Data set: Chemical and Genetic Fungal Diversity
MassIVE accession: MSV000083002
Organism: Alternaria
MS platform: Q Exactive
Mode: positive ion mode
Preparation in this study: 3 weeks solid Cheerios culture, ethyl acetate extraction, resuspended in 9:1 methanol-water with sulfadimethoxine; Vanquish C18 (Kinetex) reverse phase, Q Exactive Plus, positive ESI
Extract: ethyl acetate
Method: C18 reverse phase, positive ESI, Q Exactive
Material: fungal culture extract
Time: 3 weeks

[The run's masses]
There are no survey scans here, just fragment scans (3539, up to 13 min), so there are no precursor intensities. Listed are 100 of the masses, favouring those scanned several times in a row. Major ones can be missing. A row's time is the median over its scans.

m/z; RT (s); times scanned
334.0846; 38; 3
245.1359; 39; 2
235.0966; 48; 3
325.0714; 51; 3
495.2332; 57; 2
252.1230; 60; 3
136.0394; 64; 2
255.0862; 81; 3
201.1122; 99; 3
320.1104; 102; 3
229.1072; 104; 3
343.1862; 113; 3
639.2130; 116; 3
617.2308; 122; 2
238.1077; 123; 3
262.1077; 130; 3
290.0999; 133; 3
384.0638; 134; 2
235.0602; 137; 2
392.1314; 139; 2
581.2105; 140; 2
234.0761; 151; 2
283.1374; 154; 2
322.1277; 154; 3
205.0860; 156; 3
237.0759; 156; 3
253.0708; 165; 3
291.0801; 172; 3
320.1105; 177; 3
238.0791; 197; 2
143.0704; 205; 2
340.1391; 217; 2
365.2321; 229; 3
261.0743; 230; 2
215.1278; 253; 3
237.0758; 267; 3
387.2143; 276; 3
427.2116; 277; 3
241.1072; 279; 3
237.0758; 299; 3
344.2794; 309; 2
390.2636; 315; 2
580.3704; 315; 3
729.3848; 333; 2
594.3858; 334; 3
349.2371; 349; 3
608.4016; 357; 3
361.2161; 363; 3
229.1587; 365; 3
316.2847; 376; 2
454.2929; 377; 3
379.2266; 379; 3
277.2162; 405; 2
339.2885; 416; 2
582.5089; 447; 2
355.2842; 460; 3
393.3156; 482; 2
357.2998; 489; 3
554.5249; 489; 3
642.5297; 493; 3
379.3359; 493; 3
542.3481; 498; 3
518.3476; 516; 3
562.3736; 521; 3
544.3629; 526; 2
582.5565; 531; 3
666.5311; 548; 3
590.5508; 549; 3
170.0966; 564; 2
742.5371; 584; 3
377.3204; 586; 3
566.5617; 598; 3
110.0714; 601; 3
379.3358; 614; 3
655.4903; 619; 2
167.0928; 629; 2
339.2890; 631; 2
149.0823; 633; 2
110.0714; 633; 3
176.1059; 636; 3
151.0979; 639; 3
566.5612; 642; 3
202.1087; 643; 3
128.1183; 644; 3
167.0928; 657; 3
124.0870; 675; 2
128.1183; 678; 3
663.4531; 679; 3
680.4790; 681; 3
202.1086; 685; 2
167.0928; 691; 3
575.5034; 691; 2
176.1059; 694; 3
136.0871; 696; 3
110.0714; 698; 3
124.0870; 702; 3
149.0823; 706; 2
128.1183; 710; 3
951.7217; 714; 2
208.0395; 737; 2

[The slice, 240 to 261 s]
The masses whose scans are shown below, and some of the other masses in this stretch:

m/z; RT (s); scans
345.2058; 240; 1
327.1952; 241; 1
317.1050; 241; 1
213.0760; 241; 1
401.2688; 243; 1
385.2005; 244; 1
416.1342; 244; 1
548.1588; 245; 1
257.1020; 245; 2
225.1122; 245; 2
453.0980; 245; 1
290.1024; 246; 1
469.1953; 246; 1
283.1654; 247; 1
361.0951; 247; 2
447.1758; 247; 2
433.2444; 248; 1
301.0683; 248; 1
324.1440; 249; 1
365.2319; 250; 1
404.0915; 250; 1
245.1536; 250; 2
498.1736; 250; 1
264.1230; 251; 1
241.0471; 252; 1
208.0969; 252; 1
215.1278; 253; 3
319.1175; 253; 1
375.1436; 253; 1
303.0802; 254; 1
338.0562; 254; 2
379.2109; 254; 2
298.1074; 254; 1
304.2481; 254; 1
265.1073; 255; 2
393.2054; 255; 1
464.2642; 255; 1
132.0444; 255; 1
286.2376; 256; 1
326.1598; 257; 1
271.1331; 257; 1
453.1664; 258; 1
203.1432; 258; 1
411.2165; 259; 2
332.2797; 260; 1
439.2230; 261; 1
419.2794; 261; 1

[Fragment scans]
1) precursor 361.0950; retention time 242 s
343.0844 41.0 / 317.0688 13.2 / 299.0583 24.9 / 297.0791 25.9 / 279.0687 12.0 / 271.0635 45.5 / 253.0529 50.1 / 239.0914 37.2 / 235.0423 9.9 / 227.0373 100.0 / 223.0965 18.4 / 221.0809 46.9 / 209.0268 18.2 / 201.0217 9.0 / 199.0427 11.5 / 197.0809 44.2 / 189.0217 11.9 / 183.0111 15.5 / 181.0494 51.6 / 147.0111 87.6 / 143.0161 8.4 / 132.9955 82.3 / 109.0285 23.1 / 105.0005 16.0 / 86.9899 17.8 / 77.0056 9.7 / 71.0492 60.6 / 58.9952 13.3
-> The ion is C15H21O8S+. (p = 0.98).
Fragment ions:
58.9952 C2H3S+
71.0492 C4H7O+
77.0056 C2H5OS+
86.9899 C3H3OS+
105.0005 C3H5O2S+
109.0285 C6H5O2+
132.9955 C4H5O3S+
143.0161 C6H7O2S+
147.0111 C5H7O3S+
181.0494 C9H9O4+
183.0111 C8H7O3S+
189.0217 C7H9O4S+
197.0809 C10H13O4+
199.0427 C9H11O3S+
201.0217 C8H9O4S+
209.0268 C10H9O3S+
221.0809 C12H13O4+
223.0965 C12H15O4+
227.0373 C10H11O4S+
235.0423 C12H11O3S+
239.0914 C12H15O5+
253.0529 C12H13O4S+
271.0635 C12H15O5S+
279.0687 C14H15O4S+
297.0791 C14H17O5S+
299.0583 C13H15O6S+
317.0688 C13H17O7S+
343.0844 C15H19O7S+

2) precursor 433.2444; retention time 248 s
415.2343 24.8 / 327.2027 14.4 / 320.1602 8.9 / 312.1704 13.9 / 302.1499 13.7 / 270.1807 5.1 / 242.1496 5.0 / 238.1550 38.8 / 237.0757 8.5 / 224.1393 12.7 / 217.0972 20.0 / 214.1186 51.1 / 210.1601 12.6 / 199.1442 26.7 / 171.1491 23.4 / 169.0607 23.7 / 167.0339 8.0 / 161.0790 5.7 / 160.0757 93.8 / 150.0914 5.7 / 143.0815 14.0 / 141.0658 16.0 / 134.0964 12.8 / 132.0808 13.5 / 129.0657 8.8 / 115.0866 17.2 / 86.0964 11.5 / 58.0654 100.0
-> Tentatively CC(C)CC1NC(=O)C(C)N(C)C(=O)CNC(=O)C(C(O)c2ccccc2)N(C)C1=O or a related isomer (C22H32N4O5, [M+H]+). (p = 0.66). Class: Carboxylic acids and derivatives.
Fragment ions:
58.0654 C3H8N+
86.0964 C5H12N+
115.0866 C5H11N2O+
129.0657 C5H9N2O2+
132.0808 C9H10N+
134.0964 C9H12N+
141.0658 C6H9N2O2+
143.0815 C6H11N2O2+
150.0914 C9H12NO+
160.0757 C10H10NO+
167.0339 C8H7O4+
169.0607 C7H9N2O3+
171.1491 C9H19N2O+
199.1442 C10H19N2O2+
210.1601 C11H20N3O+
214.1186 C9H16N3O3+
217.0972 C12H13N2O2+
224.1393 C11H18N3O2+
237.0757 C12H13O5+
238.1550 C12H20N3O2+
242.1496 C11H20N3O3+
270.1807 C13H24N3O3+
302.1499 C16H20N3O3+
312.1704 C18H22N3O2+
320.1602 C16H22N3O4+
327.2027 C15H27N4O4+
415.2343 C22H31N4O4+

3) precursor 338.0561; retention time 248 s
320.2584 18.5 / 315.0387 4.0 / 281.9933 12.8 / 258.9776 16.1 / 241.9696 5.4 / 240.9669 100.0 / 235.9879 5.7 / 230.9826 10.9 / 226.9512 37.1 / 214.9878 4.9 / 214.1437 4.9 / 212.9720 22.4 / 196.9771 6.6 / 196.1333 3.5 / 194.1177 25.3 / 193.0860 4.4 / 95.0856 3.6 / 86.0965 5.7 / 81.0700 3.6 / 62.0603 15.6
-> Reads as inorganic or metal-containing ion. A better scan would help confirm this. (p = 0.78)

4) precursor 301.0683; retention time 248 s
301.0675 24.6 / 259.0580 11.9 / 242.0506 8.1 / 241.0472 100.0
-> Tentative composition C14H14NaO6+. (p = 0.80).
Fragment ions:
241.0472 C12H10NaO4+
259.0580 C12H12NaO5+
301.0675 C14H14NaO6+ precursor

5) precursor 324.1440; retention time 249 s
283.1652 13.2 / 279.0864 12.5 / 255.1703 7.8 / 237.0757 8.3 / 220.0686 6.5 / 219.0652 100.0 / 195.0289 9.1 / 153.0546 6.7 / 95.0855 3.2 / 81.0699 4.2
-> Tentative composition C16H22NO6+. (p = 0.80).
Fragment ions:
81.0699 C6H9+
153.0546 C8H9O3+
195.0289 C9H7O5+
219.0652 C12H11O4+
237.0757 C12H13O5+
279.0864 C14H15O6+

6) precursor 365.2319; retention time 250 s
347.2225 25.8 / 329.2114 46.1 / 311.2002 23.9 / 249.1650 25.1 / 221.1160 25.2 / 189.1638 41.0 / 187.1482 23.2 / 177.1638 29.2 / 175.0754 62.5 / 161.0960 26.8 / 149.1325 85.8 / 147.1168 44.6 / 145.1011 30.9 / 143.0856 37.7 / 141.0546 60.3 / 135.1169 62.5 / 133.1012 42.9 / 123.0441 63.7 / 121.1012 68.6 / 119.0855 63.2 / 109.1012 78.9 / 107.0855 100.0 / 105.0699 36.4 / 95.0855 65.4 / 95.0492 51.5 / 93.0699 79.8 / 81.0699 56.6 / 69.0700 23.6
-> The ion is C21H33O5+. (p = 1.00).
Fragment ions:
69.0700 C5H9+
81.0699 C6H9+
93.0699 C7H9+
95.0492 C6H7O+
95.0855 C7H11+
105.0699 C8H9+
107.0855 C8H11+
109.1012 C8H13+
119.0855 C9H11+
123.0441 C7H7O2+
133.1012 C10H13+
135.1169 C10H15+
141.0546 C7H9O3+
143.0856 C11H11+
145.1011 C11H13+
147.1168 C11H15+
149.1325 C11H17+
161.0960 C11H13O+
175.0754 C11H11O2+
177.1638 C13H21+
187.1482 C14H19+
189.1638 C14H21+
311.2002 C21H27O2+
329.2114 C21H29O3+
347.2225 C21H31O4+

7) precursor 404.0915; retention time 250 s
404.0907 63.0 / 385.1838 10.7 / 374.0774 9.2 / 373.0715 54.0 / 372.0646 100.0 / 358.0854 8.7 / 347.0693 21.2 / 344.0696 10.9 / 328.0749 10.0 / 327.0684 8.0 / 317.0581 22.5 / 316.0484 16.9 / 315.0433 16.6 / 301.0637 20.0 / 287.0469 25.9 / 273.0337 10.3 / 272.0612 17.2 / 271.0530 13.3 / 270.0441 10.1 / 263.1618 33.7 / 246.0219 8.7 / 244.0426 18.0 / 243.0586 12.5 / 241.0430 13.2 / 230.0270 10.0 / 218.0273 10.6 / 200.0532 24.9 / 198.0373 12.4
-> Precursor loses CH4O to 372.0646, C2H4O2 to 344.0696.

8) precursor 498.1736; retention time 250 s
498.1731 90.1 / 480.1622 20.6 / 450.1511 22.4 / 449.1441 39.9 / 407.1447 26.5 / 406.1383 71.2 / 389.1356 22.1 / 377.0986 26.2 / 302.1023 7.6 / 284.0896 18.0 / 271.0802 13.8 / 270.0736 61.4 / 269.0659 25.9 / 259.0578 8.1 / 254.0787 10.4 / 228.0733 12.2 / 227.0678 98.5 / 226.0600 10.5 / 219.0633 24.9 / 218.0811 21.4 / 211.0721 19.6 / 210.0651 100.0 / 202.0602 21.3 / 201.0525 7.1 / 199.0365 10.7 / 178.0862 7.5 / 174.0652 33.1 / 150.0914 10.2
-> Precursor loses H2O to 480.1622. By mass alone: 150.0914 C9H12NO+.

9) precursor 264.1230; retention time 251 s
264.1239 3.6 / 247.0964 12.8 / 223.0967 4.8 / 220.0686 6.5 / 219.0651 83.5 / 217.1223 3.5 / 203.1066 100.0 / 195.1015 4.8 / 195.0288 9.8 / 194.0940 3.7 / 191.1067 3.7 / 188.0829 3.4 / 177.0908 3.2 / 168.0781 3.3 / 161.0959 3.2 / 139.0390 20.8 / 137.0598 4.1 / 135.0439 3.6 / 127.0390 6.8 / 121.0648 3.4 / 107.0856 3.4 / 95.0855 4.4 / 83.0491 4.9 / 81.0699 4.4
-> The ion is C14H18NO4+. (p = 0.99).
Fragment ions:
81.0699 C6H9+
83.0491 C5H7O+
95.0855 C7H11+
127.0390 C6H7O3+
137.0598 C8H9O2+
139.0390 C7H7O3+
195.1015 C11H15O3+
203.1066 C13H15O2+
219.0651 C12H11O4+
223.0967 C12H15O4+
247.0964 C14H15O4+
264.1239 C14H18NO4+ precursor

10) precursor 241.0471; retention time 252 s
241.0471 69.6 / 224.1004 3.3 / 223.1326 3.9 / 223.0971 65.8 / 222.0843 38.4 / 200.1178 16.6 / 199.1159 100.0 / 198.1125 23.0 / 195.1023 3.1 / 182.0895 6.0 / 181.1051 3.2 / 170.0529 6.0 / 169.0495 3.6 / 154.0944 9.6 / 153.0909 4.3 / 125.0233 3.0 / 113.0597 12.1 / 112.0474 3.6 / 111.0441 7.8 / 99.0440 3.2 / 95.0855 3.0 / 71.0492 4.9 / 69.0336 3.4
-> By mass alone: 113.0597 C6H9O2+, 111.0441 C6H7O2+.

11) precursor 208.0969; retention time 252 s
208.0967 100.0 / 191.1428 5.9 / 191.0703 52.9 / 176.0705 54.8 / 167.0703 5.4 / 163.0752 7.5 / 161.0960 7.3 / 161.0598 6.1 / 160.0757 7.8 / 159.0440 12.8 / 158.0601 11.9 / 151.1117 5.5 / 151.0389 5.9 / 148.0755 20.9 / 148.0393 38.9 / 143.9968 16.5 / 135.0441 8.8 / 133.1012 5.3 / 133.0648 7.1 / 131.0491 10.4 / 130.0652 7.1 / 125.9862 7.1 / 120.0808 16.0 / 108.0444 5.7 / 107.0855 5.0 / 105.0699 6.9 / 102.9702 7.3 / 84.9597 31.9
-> Tentative composition C11H14NO3+. (p = 0.78).
Fragment ions:
105.0699 C8H9+
107.0855 C8H11+
108.0444 C6H6NO+
120.0808 C8H10N+
130.0652 C9H8N+
131.0491 C9H7O+
133.0648 C9H9O+
133.1012 C10H13+
135.0441 C8H7O2+
148.0393 C8H6NO2+
148.0755 C9H10NO+
151.0389 C8H7O3+
158.0601 C10H8NO+
159.0440 C10H7O2+
160.0757 C10H10NO+
161.0598 C10H9O2+
163.0752 C10H11O2+
167.0703 C9H11O3+
176.0705 C10H10NO2+
191.0703 C11H11O3+
208.0967 C11H14NO3+ precursor

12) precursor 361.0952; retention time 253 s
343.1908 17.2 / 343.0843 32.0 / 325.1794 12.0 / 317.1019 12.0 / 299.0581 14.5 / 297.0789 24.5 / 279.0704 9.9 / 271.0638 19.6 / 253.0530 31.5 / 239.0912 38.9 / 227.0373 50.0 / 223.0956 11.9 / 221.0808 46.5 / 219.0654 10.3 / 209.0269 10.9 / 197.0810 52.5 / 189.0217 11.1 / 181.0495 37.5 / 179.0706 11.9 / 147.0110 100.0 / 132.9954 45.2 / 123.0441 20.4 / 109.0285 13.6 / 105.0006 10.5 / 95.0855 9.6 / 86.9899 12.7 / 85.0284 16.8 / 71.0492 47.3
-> C15H21O8S+; most likely C15H20O8S as [M+H]+. No structure assigned. (p = 0.97).
Fragment ions:
71.0492 C4H7O+
85.0284 C4H5O2+
86.9899 C3H3OS+
95.0855 C7H11+
105.0006 C3H5O2S+
109.0285 C6H5O2+
123.0441 C7H7O2+
132.9954 C4H5O3S+
147.0110 C5H7O3S+
179.0706 C10H11O3+
181.0495 C9H9O4+
189.0217 C7H9O4S+
197.0810 C10H13O4+
209.0269 C10H9O3S+
219.0654 C12H11O4+
221.0808 C12H13O4+
223.0956 C12H15O4+
227.0373 C10H11O4S+
239.0912 C12H15O5+
253.0530 C12H13O4S+
271.0638 C12H15O5S+
297.0789 C14H17O5S+
299.0581 C13H15O6S+
343.0843 C15H19O7S+
Ranked candidates for C15H20O8S [M+H]+:
CCCC(=O)c1c(O)cc(CC(O)CSCC(O)C(=O)O)oc1=O (in silico): 11%
none of these: 89%

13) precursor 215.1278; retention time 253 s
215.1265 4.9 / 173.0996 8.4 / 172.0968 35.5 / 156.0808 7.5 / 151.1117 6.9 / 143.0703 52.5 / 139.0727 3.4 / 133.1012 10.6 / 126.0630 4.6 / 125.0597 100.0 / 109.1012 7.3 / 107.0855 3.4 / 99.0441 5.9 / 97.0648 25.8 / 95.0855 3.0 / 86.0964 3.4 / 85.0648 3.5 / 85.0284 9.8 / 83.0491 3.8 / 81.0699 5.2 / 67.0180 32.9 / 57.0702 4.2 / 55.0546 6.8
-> C11H19O4+; most likely C11H18O4 as [M+H]+. No structure assigned. (p = 0.88).
Fragment ions:
55.0546 C4H7+
57.0702 C4H9+
67.0180 C4H3O+
81.0699 C6H9+
85.0284 C4H5O2+
97.0648 C6H9O+
99.0441 C5H7O2+
109.1012 C8H13+
125.0597 C7H9O2+
133.1012 C10H13+
143.0703 C7H11O3+
151.1117 C10H15O+
215.1265 C11H19O4+ precursor

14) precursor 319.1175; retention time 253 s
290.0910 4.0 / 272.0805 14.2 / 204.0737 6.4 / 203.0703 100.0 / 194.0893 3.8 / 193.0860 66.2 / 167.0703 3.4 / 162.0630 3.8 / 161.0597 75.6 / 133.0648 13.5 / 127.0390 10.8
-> C17H19O6+; most likely C17H18O6 as [M+H]+. No structure assigned. (p = 0.76).
Fragment ions:
127.0390 C6H7O3+
133.0648 C9H9O+
161.0597 C10H9O2+
193.0860 C11H13O3+
203.0703 C12H11O3+

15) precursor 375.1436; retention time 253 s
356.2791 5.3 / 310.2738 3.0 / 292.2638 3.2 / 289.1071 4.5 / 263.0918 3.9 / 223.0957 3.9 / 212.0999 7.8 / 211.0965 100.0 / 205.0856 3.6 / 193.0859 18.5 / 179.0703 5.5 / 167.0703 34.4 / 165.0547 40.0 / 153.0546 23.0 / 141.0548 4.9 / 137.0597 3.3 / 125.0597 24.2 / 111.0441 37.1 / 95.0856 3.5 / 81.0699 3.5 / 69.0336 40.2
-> C20H23O7+; most likely C20H22O7 as [M+H]+. No structure assigned. (p = 0.79).
Fragment ions:
69.0336 C4H5O+
111.0441 C6H7O2+
125.0597 C7H9O2+
141.0548 C7H9O3+
153.0546 C8H9O3+
165.0547 C9H9O3+
167.0703 C9H11O3+
179.0703 C10H11O3+
193.0859 C11H13O3+
211.0965 C11H15O4+
289.1071 C16H17O5+

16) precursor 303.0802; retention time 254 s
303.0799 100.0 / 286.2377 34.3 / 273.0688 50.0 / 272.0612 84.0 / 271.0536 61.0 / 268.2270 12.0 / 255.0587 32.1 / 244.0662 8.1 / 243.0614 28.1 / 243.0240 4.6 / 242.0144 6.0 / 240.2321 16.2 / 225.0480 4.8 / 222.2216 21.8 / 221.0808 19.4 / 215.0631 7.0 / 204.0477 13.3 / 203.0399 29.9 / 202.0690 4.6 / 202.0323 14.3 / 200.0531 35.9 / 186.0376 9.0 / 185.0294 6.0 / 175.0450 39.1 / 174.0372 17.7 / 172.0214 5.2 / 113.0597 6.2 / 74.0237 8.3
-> C15H15N2O3S+; most likely C15H14N2O3S as [M+H]+. No structure assigned. (p = 0.78).
Fragment ions:
74.0237 C2H4NO2+
113.0597 C6H9O2+
172.0214 C10H6NS+
174.0372 C10H8NS+
175.0450 C10H9NS+•
186.0376 C11H8NS+
200.0531 C12H10NS+
202.0323 C11H8NOS+
202.0690 C12H12NS+
203.0399 C11H9NOS+•
204.0477 C11H10NOS+
215.0631 C12H11N2S+
225.0480 C13H9N2S+
255.0587 C14H11N2OS+
271.0536 C14H11N2O2S+
272.0612 C14H12N2O2S+•
273.0688 C14H13N2O2S+
303.0799 C15H15N2O3S+ precursor

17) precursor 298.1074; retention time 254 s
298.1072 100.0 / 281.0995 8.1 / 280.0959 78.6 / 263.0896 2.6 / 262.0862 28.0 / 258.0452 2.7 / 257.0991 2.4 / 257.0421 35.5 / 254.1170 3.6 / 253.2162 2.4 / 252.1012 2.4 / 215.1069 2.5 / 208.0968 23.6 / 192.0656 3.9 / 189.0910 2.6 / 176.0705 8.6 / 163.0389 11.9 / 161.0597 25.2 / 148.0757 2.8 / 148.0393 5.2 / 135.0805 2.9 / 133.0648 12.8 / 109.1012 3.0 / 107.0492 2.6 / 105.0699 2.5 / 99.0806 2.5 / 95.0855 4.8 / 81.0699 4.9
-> C17H16NO4+; most likely C17H15NO4 as [M+H]+. No structure assigned. (p = 0.82).
Fragment ions:
81.0699 C6H9+
95.0855 C7H11+
133.0648 C9H9O+
148.0393 C8H6NO2+
161.0597 C10H9O2+
163.0389 C9H7O3+
176.0705 C10H10NO2+
192.0656 C10H10NO3+
254.1170 C16H16NO2+
262.0862 C17H12NO2+
280.0959 C17H14NO3+
298.1072 C17H16NO4+ precursor

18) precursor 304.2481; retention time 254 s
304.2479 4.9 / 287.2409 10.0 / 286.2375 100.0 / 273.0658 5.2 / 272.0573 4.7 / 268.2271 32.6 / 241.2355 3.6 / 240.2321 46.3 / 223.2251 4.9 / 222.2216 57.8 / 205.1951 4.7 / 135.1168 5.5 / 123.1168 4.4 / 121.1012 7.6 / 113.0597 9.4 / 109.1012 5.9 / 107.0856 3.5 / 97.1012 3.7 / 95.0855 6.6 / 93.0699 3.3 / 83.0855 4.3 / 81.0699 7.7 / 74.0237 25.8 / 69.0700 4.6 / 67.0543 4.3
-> C16H34NO4+; most likely C16H33NO4 as [M+H]+. No structure assigned. (p = 0.99).
Fragment ions:
67.0543 C5H7+
69.0700 C5H9+
74.0237 C2H4NO2+
81.0699 C6H9+
83.0855 C6H11+
95.0855 C7H11+
109.1012 C8H13+
113.0597 C6H9O2+
123.1168 C9H15+
135.1168 C10H15+
205.1951 C15H25+
222.2216 C15H28N+
240.2321 C15H30NO+
268.2271 C16H30NO2+
286.2375 C16H32NO3+
304.2479 C16H34NO4+ precursor

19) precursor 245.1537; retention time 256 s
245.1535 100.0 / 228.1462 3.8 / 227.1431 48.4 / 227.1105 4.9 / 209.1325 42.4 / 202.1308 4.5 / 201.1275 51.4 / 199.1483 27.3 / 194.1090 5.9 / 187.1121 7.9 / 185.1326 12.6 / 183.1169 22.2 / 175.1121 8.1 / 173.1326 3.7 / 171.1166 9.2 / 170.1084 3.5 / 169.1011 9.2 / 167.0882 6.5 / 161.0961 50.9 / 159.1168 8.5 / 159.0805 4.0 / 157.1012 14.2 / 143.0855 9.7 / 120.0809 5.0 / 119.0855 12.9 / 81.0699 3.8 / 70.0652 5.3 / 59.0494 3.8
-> Level 4: C16H21O2+.
Fragment ions:
59.0494 C3H7O+
81.0699 C6H9+
119.0855 C9H11+
143.0855 C11H11+
157.1012 C12H13+
159.0805 C11H11O+
159.1168 C12H15+
161.0961 C11H13O+
169.1011 C13H13+
171.1166 C13H15+
173.1326 C13H17+
175.1121 C12H15O+
183.1169 C14H15+
185.1326 C14H17+
187.1121 C13H15O+
194.1090 C15H14+•
199.1483 C15H19+
201.1275 C14H17O+
209.1325 C16H17+
227.1431 C16H19O+
245.1535 C16H21O2+ precursor

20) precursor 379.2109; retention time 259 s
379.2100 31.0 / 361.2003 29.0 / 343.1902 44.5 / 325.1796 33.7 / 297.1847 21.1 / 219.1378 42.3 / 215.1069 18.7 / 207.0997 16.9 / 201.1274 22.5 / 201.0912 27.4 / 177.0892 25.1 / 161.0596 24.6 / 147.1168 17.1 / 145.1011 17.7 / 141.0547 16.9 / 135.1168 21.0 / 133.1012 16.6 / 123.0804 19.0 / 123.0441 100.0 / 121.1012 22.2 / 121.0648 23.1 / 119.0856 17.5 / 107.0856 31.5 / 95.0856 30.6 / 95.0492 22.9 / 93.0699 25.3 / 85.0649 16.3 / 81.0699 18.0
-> The ion is C21H31O6+. (p = 1.00).
Fragment ions:
81.0699 C6H9+
85.0649 C5H9O+
93.0699 C7H9+
95.0492 C6H7O+
95.0856 C7H11+
107.0856 C8H11+
119.0856 C9H11+
121.0648 C8H9O+
123.0441 C7H7O2+
123.0804 C8H11O+
133.1012 C10H13+
135.1168 C10H15+
141.0547 C7H9O3+
145.1011 C11H13+
147.1168 C11H15+
161.0596 C10H9O2+
201.0912 C13H13O2+
201.1274 C14H17O+
215.1069 C14H15O2+
219.1378 C14H19O2+
297.1847 C20H25O2+
325.1796 C21H25O3+
343.1902 C21H27O4+
361.2003 C21H29O5+
379.2100 C21H31O6+ precursor

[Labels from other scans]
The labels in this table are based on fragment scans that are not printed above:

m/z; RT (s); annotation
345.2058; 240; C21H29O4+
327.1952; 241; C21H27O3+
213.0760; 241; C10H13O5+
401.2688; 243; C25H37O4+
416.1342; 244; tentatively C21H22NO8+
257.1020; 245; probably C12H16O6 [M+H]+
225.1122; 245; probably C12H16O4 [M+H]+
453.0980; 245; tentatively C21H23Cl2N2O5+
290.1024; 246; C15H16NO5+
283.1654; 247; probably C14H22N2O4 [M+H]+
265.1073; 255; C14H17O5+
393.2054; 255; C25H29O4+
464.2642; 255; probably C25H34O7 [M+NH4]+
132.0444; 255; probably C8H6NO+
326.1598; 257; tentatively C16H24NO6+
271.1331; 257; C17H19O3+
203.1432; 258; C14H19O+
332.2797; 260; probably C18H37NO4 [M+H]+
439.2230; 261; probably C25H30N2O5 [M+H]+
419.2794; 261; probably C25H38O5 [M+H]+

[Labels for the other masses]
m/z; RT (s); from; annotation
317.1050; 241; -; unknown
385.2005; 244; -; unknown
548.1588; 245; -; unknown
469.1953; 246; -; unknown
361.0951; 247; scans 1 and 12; probably C15H20O8S [M+H]+
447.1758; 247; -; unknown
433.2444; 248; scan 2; tentatively CC(C)CC1NC(=O)C(C)N(C)C(=O)CNC(=O)C(C(O)c2ccccc2)N(C)C1=O or an isomer, C22H32N4O5 [M+H]+
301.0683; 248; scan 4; tentatively C14H14NaO6+
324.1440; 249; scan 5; tentatively C16H22NO6+
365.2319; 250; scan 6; C21H33O5+
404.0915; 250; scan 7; unknown
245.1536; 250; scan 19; C16H21O2+
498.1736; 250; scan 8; unknown
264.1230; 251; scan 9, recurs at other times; C14H18NO4+ (perhaps background, or a peak's tail)
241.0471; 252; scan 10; unknown
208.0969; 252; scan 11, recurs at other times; tentatively C11H14NO3+ (perhaps background, or a peak's tail)
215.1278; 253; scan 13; probably C11H18O4 [M+H]+
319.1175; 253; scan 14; probably C17H18O6 [M+H]+
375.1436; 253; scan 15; probably C20H22O7 [M+H]+
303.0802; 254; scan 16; probably C15H14N2O3S [M+H]+
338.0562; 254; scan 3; probably an inorganic or metal-containing ion
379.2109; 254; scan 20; C21H31O6+
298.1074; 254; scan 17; probably C17H15NO4 [M+H]+
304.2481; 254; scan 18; probably C16H33NO4 [M+H]+
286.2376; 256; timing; probably [M+H-H2O]+ of the molecule that gives 304.2481 (C16H33NO4)
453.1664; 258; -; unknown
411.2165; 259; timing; probably [M+H-2H2O]+ of the molecule that gives 464.2642 (C25H34O7)

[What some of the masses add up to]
- At 254 s, 2 masses probably come from one molecule, C16H33NO4: 304.2481 [M+H]+ and 286.2376 [M+H-H2O]+.
- At 255 s, 2 masses probably come from one molecule, C25H34O7: 464.2642 [M+NH4]+ and 411.2165 [M+H-2H2O]+.